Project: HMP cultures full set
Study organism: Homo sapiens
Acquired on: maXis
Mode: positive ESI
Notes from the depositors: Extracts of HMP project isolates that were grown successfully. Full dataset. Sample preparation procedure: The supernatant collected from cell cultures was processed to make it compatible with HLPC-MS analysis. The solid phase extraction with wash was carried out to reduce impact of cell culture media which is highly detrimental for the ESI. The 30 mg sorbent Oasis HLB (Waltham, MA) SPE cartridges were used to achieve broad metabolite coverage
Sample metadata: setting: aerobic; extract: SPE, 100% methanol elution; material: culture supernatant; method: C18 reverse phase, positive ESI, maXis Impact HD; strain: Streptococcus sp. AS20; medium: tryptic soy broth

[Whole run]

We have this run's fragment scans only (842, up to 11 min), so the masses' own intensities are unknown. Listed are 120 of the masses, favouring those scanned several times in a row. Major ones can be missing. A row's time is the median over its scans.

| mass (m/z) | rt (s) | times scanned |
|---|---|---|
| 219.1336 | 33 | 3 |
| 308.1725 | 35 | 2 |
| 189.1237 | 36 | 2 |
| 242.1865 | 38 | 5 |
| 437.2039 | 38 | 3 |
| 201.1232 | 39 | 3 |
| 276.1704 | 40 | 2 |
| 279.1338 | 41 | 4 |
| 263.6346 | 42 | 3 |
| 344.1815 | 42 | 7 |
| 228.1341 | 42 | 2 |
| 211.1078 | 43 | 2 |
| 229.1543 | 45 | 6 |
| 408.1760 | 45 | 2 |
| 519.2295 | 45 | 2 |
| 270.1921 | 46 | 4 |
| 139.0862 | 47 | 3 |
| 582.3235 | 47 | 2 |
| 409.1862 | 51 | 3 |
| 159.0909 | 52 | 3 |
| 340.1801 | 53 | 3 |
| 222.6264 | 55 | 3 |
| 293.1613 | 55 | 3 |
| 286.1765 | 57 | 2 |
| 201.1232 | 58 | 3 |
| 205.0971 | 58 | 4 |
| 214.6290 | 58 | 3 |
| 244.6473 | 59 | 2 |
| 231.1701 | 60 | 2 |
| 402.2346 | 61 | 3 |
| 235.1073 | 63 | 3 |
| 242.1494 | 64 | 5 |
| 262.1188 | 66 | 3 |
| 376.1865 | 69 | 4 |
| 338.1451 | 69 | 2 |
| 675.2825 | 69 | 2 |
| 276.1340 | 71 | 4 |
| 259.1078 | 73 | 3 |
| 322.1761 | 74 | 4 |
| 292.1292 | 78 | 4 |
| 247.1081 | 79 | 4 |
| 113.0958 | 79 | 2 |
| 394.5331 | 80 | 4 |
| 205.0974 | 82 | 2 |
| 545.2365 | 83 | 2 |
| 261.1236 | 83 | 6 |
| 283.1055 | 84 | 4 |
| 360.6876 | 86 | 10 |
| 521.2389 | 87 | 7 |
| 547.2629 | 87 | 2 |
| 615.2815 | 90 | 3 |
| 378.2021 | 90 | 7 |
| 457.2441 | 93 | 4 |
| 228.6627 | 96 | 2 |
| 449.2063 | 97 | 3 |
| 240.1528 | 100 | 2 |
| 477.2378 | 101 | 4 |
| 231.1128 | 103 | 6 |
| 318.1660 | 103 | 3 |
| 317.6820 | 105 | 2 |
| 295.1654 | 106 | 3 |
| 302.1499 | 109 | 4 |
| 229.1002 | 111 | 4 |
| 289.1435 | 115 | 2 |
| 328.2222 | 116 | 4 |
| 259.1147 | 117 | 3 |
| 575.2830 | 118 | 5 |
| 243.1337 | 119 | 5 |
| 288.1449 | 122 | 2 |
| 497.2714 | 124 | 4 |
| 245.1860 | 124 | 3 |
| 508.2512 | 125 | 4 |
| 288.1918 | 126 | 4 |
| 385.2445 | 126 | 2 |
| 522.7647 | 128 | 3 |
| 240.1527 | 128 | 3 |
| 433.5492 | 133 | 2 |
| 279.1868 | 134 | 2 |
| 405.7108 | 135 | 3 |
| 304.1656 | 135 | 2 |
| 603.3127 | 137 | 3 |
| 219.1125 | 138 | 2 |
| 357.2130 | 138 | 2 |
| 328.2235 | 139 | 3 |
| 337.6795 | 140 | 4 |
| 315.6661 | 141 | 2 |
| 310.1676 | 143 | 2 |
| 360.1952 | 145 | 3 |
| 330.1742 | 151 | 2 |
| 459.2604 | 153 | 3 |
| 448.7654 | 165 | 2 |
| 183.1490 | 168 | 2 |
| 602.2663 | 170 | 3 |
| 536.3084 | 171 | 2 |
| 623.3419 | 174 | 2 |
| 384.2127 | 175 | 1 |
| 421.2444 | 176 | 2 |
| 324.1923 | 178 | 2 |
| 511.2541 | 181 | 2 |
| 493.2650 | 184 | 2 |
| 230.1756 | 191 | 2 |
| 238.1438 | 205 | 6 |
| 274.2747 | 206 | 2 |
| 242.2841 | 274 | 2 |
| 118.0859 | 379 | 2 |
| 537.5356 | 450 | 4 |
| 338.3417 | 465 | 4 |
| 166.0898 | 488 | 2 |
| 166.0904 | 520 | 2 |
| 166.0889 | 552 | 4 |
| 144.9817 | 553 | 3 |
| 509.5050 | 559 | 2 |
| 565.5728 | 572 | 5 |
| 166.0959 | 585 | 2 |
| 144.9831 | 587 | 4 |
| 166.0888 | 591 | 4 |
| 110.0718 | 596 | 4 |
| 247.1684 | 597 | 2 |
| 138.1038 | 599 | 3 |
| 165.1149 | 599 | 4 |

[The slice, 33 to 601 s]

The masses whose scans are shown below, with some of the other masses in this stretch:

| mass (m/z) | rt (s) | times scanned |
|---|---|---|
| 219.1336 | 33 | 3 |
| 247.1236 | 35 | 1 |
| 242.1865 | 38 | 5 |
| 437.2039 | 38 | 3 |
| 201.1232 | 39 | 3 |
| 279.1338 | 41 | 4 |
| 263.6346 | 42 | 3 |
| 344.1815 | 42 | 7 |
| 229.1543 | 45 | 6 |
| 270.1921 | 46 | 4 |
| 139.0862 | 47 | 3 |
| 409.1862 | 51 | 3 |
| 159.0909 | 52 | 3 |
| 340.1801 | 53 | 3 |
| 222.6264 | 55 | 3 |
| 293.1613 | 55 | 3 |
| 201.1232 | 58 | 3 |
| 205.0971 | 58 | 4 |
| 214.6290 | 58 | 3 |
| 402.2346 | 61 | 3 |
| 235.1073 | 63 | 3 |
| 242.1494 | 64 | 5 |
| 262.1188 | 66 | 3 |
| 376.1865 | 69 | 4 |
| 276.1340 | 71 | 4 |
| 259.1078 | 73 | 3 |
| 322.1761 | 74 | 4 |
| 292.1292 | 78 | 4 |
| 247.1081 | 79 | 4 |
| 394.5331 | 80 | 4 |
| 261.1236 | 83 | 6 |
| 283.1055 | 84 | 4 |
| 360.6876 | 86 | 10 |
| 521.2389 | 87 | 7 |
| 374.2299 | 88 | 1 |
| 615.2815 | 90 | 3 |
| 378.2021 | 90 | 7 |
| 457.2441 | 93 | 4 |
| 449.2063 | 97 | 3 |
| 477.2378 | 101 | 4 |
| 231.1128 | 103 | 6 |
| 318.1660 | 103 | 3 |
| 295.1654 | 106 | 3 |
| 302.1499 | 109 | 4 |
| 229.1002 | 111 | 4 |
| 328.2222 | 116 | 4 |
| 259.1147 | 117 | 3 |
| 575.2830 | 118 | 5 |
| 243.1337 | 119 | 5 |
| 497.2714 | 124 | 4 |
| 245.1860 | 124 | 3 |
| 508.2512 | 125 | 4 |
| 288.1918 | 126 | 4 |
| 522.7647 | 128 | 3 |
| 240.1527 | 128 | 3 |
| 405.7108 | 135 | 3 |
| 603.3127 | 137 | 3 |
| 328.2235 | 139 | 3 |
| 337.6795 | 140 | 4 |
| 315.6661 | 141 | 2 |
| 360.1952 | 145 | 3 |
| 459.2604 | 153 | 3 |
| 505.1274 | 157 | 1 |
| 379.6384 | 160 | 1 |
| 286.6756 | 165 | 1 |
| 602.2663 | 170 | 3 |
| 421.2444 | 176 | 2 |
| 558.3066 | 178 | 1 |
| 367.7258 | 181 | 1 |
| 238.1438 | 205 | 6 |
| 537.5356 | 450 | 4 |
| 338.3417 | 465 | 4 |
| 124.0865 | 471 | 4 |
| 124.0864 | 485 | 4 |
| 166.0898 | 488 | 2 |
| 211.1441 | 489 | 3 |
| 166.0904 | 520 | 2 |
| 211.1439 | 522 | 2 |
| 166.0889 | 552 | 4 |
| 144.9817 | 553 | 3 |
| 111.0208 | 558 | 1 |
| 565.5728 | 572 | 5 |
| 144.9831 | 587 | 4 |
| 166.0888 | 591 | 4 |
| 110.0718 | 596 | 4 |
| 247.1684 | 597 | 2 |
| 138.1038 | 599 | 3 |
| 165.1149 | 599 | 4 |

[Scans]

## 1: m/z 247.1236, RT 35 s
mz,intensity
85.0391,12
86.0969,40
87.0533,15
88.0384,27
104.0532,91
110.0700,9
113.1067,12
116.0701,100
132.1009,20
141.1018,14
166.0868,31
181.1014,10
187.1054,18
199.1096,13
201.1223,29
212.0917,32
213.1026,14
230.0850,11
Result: By mass alone: 116.0701 C5H10NO2+, 113.1067 C6H13N2+, 86.0969 C5H12N+, 85.0391 C3H5N2O+. Commonly read as 86.0969 (leucine or isoleucine immonium), though other structures fit. Formula: undetermined. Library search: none.

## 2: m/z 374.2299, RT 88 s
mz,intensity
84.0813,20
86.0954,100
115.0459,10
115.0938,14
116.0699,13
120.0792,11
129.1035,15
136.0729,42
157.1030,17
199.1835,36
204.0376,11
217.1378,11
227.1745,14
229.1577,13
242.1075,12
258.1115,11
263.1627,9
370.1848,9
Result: Likely formula C17H31N3O6 ([M+H]+, ion C17H32N3O6+). This scan alone may not settle the call. Estimated probability 0.90.
Ranked candidates for C17H31N3O6 [M+H]+:
Leu-Leu-Glu, CC(C)CC(N)C(=O)NC(CC(C)C)C(=O)NC(CCC(=O)O)C(=O)O, p=0.08
Leu-Ile-Glu, CCC(C)C(NC(=O)C(N)CC(C)C)C(=O)NC(CCC(=O)O)C(=O)O, p=0.05
Ile-Leu-Glu, CCC(C)C(N)C(=O)NC(CC(C)C)C(=O)NC(CCC(=O)O)C(=O)O, p=0.04
Ile-Ile-Glu, CCC(C)C(N)C(=O)NC(C(=O)NC(CCC(=O)O)C(=O)O)C(C)CC, p=0.03
something else, p=0.80
Peaks:
84.0813: C5H10N+
86.0954: C5H12N+
116.0699: C5H10NO2+
120.0792: C8H10N+
204.0376: C6H8N2O6+•
227.1745: C12H23N2O2+
229.1577: C16H21O+
263.1627: C16H23O3+

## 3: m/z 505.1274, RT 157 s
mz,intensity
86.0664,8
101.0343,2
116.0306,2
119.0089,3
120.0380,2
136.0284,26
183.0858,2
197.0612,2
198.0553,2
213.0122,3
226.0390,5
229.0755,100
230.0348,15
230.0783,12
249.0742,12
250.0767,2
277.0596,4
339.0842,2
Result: Formula candidates: C23H25N2O9S+, score 0.09. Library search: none.

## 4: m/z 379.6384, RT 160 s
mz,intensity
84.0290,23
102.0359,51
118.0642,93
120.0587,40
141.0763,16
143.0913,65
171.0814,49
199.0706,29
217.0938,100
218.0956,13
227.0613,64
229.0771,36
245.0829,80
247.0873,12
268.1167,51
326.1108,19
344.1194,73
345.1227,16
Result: By mass alone: 143.0913 C5H11N4O+, 118.0642 C8H8N+. Formula: undetermined. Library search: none.

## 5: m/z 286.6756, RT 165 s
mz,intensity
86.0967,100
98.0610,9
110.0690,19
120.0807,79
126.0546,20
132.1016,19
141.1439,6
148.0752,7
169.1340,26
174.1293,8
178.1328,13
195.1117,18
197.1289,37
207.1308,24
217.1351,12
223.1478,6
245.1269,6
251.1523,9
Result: By mass alone: 86.0967 C5H12N+. Commonly read as 86.0967 (leucine or isoleucine immonium), though other structures fit. Formula: undetermined. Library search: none.

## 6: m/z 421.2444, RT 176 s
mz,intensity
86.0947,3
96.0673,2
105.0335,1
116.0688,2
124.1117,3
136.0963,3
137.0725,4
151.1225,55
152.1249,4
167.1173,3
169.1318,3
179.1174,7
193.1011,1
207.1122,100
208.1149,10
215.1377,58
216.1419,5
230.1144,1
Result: Likely formula C21H32N4O5 ([M+H]+, ion C21H33N4O5+). Estimated probability 0.84.
Peaks:
151.1225: C9H15N2+
179.1174: C10H15N2O+
207.1122: C11H15N2O2+
215.1377: C10H19N2O3+

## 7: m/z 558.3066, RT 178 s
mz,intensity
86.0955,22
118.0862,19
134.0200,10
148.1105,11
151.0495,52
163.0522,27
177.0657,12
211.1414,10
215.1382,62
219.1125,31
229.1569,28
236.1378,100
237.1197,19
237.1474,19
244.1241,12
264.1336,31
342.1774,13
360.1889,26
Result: By mass alone: 118.0862 C5H12NO2+, 86.0955 C5H12N+. Commonly read as 86.0955 (leucine or isoleucine immonium), though other structures fit. Formula: undetermined. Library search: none.

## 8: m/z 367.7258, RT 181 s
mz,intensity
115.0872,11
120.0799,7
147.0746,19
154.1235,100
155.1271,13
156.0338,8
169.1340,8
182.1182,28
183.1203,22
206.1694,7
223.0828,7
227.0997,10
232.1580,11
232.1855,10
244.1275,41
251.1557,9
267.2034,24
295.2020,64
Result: By mass alone: 120.0799 C8H10N+, 115.0872 C5H11N2O+. Formula: undetermined. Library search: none.

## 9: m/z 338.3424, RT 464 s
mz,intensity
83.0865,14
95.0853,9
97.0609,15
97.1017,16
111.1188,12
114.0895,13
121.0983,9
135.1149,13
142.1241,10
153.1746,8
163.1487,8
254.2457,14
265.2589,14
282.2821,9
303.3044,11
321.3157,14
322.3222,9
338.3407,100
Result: Likely the lipid FA 22:1 amide (C22H43NO, [M+H]+).

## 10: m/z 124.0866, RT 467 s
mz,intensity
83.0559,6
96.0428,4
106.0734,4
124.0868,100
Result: Likely formula C6H9N3 ([M+H]+, ion C6H10N3+).

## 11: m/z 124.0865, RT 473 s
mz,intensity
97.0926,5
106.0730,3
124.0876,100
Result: Best ion formula, uncertain: C6H10N3+. This scan alone may not settle the call.

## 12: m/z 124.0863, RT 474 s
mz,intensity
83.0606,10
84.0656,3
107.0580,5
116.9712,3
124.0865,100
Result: The ion is C6H10N3+. This scan alone may not settle the call.

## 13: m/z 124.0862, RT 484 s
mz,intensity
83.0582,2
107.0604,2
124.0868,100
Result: The ion is C6H10N3+. This scan alone may not settle the call.

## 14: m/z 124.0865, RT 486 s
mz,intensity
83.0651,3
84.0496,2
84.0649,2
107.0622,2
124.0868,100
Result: Likely formula C6H9N3 ([M+H]+, ion C6H10N3+).

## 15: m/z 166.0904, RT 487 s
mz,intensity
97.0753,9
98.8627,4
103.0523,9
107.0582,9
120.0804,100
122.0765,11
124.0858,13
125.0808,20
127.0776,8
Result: Formula: undetermined. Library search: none.

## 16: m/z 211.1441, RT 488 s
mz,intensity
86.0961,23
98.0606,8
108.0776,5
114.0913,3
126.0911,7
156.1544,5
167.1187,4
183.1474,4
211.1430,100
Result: Likely Cyclo(proline-leucine), CC(C)CC1NC(=O)C2CCCN2C1=O or a close isomer (C11H18N2O2, [M+H]+). Estimated probability 0.74.
Peaks:
86.0961: C5H12N+
98.0606: C5H8NO+
114.0913: C6H12NO+ (C5H7NO lost)
126.0911: C7H12NO+ (C4H7NO lost)
183.1474: C10H19N2O+ (CO lost)
211.1430: precursor

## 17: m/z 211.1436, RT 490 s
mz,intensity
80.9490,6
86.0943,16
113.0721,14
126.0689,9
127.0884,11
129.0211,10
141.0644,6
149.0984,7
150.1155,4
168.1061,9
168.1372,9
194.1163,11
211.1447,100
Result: Likely formula C11H18N2O2 ([M+H]+, ion C11H19N2O2+).

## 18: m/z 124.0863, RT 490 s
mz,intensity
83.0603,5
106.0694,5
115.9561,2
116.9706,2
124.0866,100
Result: Best ion formula, uncertain: C6H10N3+.

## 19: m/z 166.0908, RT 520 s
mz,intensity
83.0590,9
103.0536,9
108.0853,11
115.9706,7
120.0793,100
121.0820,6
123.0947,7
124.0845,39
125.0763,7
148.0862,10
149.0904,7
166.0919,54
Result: Formula: undetermined. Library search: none.

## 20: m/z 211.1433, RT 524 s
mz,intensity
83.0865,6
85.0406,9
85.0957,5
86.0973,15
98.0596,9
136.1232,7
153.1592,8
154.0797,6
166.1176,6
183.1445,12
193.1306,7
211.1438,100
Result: Likely formula C11H18N2O2 ([M+H]+, ion C11H19N2O2+).

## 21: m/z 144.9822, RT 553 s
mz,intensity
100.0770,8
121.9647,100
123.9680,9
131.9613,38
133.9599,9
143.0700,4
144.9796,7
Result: Reads as inorganic or metal-containing ion. Estimated probability 0.80.

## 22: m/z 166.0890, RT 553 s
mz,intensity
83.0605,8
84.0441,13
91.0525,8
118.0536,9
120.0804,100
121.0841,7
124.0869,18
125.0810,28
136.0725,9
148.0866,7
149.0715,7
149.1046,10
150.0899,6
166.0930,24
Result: Formula: undetermined. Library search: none.

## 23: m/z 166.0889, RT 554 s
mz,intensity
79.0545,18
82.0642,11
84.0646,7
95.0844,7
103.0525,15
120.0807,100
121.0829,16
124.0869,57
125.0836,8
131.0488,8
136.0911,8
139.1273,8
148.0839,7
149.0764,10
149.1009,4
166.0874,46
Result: Likely formula C9H11NO2 ([M+H]+, ion C9H12NO2+). Estimated probability 0.82.
Peaks:
79.0545: C6H7+ (C3H5NO2 lost)
82.0642: C5H8N+ (C4H4O2 lost)
95.0844: C7H11+ (C2HNO2 lost)
120.0807: C8H10N+ (CH2O2 lost)
131.0488: C9H7O+ (H2O + NH3 lost)
166.0874: precursor

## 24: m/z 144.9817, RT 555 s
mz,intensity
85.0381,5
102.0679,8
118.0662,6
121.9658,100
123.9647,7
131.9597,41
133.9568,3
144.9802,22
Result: Reads as inorganic or metal-containing ion. Estimated probability 0.80.

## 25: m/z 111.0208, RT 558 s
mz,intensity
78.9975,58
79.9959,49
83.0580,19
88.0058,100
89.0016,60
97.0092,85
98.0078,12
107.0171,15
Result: The ion is C2H8O3P+. This scan alone may not settle the call. Much of the strong signal is not assigned to this ion.

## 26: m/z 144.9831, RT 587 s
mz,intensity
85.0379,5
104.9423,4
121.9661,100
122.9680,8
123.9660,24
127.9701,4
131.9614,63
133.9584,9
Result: Best ion formula, uncertain: C5H2N2NaS+. This scan alone may not settle the call. Much of the strong signal is not assigned to this ion.

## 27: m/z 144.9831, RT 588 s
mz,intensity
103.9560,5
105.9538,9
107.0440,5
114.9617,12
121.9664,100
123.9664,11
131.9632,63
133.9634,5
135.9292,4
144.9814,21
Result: Reads as inorganic or metal-containing ion. Estimated probability 0.80.

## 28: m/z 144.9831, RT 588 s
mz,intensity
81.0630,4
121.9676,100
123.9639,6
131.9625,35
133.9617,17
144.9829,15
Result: Best ion formula, uncertain: C5H2N2NaS+. This scan alone may not settle the call. Much of the strong signal is not assigned to this ion.

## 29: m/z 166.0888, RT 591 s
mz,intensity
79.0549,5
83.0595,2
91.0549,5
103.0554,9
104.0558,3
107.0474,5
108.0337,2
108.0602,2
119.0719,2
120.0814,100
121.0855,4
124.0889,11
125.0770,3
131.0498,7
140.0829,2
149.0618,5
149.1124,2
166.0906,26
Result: Best ion formula, uncertain: C6H16NO2S+. This scan alone may not settle the call.

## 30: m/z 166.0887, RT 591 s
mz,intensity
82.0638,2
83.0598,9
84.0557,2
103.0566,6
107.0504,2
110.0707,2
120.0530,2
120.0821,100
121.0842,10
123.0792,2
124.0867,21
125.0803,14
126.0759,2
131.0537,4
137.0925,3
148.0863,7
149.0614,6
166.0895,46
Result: Best ion formula, uncertain: C6H16NO2S+. This scan alone may not settle the call.

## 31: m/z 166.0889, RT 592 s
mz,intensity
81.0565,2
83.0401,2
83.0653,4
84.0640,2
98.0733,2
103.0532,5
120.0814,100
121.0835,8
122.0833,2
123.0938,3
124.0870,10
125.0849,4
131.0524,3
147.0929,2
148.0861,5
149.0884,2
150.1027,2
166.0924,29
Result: Best ion formula, uncertain: C6H16NO2S+. This scan alone may not settle the call.

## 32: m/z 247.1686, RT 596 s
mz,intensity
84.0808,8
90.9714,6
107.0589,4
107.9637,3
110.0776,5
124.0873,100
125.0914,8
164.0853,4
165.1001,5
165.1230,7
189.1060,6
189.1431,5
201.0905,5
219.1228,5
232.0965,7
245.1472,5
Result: The ion is C12H19N6+. This scan alone may not settle the call. Estimated probability 0.93.
Peaks:
84.0808: C5H10N+
107.0589: C6H7N2+
124.0873: C6H10N3+

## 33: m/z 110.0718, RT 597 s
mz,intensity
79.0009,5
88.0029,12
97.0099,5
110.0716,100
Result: Best ion formula, uncertain: C5H8N3+. This scan alone may not settle the call.

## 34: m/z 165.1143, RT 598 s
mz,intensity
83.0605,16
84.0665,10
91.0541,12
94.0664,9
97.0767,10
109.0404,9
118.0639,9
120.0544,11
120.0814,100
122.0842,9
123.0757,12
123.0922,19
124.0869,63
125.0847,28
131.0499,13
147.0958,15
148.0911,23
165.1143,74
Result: The ion is C8H13N4+.

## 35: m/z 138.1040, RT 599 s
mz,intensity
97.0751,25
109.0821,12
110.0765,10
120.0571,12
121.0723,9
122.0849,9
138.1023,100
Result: Best ion formula, uncertain: C7H12N3+.

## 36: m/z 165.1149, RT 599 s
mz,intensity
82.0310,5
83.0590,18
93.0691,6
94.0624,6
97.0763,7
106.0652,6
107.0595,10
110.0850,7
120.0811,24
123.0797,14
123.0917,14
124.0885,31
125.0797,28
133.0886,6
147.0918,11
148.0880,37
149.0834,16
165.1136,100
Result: Precursor loses NH3 to 148.0880, CH4O to 133.0886. By mass alone: 123.0917 C7H11N2+, 120.0811 C8H10N+, 106.0652 C7H8N+, 97.0763 C5H9N2+, 93.0691 C7H9+. Commonly read as 120.0811 (phenylalanine immonium), though other structures fit. Formula: undetermined. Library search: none.

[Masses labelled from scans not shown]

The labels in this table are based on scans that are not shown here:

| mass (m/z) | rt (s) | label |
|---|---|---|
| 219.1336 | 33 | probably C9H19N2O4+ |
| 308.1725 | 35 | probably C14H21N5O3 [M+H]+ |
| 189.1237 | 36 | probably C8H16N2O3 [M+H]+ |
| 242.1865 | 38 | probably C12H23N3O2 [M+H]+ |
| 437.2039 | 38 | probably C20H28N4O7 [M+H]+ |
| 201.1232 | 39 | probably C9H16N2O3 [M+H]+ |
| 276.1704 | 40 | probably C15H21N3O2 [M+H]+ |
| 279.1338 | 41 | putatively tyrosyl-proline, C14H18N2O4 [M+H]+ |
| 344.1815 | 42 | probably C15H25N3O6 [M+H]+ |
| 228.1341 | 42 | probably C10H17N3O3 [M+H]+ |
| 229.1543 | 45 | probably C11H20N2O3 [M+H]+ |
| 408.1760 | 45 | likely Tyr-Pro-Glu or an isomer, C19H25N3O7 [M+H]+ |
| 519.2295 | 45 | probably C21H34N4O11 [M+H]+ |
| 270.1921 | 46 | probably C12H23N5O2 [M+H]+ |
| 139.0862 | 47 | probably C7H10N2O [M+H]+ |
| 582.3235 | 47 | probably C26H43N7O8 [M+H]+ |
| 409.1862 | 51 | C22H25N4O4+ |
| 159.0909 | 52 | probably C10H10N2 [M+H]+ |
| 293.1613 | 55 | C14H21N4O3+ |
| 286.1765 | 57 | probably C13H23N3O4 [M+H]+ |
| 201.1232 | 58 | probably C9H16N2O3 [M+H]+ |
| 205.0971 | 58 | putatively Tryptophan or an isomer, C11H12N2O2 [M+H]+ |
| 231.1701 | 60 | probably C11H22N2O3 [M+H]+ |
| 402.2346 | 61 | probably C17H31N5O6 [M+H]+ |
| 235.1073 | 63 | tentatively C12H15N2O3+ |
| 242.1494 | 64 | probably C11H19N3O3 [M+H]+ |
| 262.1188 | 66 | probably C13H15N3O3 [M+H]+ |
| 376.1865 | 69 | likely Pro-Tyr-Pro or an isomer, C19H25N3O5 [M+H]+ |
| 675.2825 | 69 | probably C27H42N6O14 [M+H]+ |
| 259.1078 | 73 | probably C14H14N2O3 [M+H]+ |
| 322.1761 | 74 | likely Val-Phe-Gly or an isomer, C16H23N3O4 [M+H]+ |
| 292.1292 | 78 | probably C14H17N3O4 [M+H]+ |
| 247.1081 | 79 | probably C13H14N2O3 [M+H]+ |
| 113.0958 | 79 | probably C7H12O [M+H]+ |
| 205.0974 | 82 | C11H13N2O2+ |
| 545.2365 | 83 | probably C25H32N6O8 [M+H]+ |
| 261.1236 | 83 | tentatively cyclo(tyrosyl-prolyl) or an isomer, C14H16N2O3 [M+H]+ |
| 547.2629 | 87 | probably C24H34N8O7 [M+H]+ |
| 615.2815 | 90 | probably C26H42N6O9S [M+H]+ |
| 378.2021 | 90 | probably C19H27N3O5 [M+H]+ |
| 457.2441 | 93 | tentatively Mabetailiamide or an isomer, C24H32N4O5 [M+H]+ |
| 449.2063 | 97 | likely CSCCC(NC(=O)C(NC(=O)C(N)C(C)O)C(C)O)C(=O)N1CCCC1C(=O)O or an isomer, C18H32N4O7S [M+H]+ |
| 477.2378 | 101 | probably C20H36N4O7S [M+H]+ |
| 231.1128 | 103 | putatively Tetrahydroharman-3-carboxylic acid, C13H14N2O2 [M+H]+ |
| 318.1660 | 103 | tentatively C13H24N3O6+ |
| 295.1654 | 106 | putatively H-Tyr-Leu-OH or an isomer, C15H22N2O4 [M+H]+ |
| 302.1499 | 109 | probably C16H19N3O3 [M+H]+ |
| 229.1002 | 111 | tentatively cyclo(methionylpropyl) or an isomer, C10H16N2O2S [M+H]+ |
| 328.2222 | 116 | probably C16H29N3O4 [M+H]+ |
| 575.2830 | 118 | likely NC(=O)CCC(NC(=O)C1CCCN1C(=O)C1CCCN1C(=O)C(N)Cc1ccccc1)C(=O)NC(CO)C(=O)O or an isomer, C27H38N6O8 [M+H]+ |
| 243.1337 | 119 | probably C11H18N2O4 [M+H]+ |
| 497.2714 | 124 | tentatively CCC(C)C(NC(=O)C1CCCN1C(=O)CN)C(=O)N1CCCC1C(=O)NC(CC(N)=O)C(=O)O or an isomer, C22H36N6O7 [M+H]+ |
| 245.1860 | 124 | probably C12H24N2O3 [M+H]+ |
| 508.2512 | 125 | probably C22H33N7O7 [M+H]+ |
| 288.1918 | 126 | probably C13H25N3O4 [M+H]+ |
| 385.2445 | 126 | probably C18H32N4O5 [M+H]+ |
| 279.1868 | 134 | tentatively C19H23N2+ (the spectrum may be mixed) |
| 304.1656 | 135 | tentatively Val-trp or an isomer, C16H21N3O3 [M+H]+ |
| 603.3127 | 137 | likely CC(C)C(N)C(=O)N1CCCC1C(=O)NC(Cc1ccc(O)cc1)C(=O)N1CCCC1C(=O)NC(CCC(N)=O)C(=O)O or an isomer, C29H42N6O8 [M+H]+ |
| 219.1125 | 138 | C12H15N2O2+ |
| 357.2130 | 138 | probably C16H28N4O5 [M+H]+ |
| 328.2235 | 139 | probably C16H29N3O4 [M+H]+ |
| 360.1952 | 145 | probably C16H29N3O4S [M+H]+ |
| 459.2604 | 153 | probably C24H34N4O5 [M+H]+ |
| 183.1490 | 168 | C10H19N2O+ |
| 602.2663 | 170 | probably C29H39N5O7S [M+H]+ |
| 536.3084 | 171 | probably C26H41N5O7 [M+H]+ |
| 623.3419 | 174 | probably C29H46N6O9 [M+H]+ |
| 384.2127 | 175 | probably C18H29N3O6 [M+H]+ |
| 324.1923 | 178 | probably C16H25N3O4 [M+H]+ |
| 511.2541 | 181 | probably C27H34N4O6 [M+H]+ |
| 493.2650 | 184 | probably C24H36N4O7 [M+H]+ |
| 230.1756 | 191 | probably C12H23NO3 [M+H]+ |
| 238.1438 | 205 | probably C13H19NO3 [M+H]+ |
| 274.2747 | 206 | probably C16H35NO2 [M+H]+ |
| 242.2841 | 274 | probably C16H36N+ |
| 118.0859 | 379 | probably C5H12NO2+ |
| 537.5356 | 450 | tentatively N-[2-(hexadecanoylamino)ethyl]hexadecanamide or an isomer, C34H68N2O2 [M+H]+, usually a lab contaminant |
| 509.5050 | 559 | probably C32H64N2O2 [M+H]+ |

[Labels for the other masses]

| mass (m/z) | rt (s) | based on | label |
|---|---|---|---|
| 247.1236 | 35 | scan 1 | unassigned |
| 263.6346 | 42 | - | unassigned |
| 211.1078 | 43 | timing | probably [M+H-NH3]+ of the molecule that gives 228.1341 (C10H17N3O3) |
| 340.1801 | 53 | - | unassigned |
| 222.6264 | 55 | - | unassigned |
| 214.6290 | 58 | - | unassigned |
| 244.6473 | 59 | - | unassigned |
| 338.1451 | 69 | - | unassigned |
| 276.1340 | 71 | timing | probably [M+NH4]+ of the molecule that gives 259.1078 (C14H14N2O3) |
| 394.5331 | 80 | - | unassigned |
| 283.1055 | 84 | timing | probably [M+Na]+ of the molecule that gives 261.1236 (tentatively cyclo(tyrosyl-prolyl) or an isomer) |
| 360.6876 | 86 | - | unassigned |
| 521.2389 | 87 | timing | probably [2M+H]+ of the molecule that gives 261.1236 (tentatively cyclo(tyrosyl-prolyl) or an isomer) |
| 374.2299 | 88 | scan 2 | probably C17H31N3O6 [M+H]+ |
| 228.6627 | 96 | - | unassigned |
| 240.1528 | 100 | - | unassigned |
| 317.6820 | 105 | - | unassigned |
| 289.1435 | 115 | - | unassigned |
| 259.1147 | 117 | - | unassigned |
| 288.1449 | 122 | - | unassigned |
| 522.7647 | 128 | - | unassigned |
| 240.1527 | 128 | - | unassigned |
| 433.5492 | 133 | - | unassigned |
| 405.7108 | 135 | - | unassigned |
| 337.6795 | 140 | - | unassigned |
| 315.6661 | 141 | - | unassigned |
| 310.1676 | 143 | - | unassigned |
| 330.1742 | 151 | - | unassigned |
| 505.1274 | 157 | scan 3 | unassigned |
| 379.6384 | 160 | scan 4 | unassigned |
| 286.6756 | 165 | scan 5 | unassigned |
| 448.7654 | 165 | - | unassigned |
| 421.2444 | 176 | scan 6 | probably C21H32N4O5 [M+H]+ |
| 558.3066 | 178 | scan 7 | unassigned |
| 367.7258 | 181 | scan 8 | unassigned |
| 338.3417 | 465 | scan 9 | likely FA 22:1 amide, C22H43NO [M+H]+, usually a lab contaminant |
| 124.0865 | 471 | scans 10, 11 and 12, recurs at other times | probably C6H9N3 [M+H]+ (perhaps background, or a peak's tail) |
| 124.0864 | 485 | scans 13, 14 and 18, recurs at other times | probably C6H9N3 [M+H]+ (perhaps background, or a peak's tail) |
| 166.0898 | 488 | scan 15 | unassigned |
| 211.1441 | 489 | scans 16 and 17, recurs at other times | likely Cyclo(proline-leucine) or an isomer, C11H18N2O2 [M+H]+ (perhaps background, or a peak's tail) |
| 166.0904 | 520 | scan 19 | unassigned |
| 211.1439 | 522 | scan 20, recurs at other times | probably C11H18N2O2 [M+H]+ (perhaps background, or a peak's tail) |
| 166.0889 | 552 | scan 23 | probably C9H11NO2 [M+H]+ |
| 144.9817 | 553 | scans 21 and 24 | probably an inorganic or metal-containing ion |
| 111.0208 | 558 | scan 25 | probably C2H8O3P+ (the spectrum may be mixed) |
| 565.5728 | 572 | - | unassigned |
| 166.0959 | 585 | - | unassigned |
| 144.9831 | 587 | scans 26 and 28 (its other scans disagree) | tentatively C5H2N2NaS+ (the spectrum may be mixed) |
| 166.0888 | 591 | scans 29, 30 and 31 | tentatively C6H16NO2S+ |
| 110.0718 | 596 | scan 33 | tentatively C5H8N3+ |
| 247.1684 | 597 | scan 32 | probably C12H19N6+ |
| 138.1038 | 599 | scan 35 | tentatively C7H12N3+ |
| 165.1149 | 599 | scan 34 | probably C8H13N4+ |

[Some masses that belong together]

- At 42 s, 2 masses probably come from one molecule, C10H17N3O3: 228.1341 [M+H]+ and 211.1078 [M+H-NH3]+.
- At 73 s, 2 masses probably come from one molecule, C14H14N2O3: 259.1078 [M+H]+ and 276.1340 [M+NH4]+.
- At 83 s, 3 masses probably come from one molecule, tentatively cyclo(tyrosyl-prolyl) or an isomer (C14H16N2O3): 261.1236 [M+H]+, 283.1055 [M+Na]+ and 521.2389 [2M+H]+.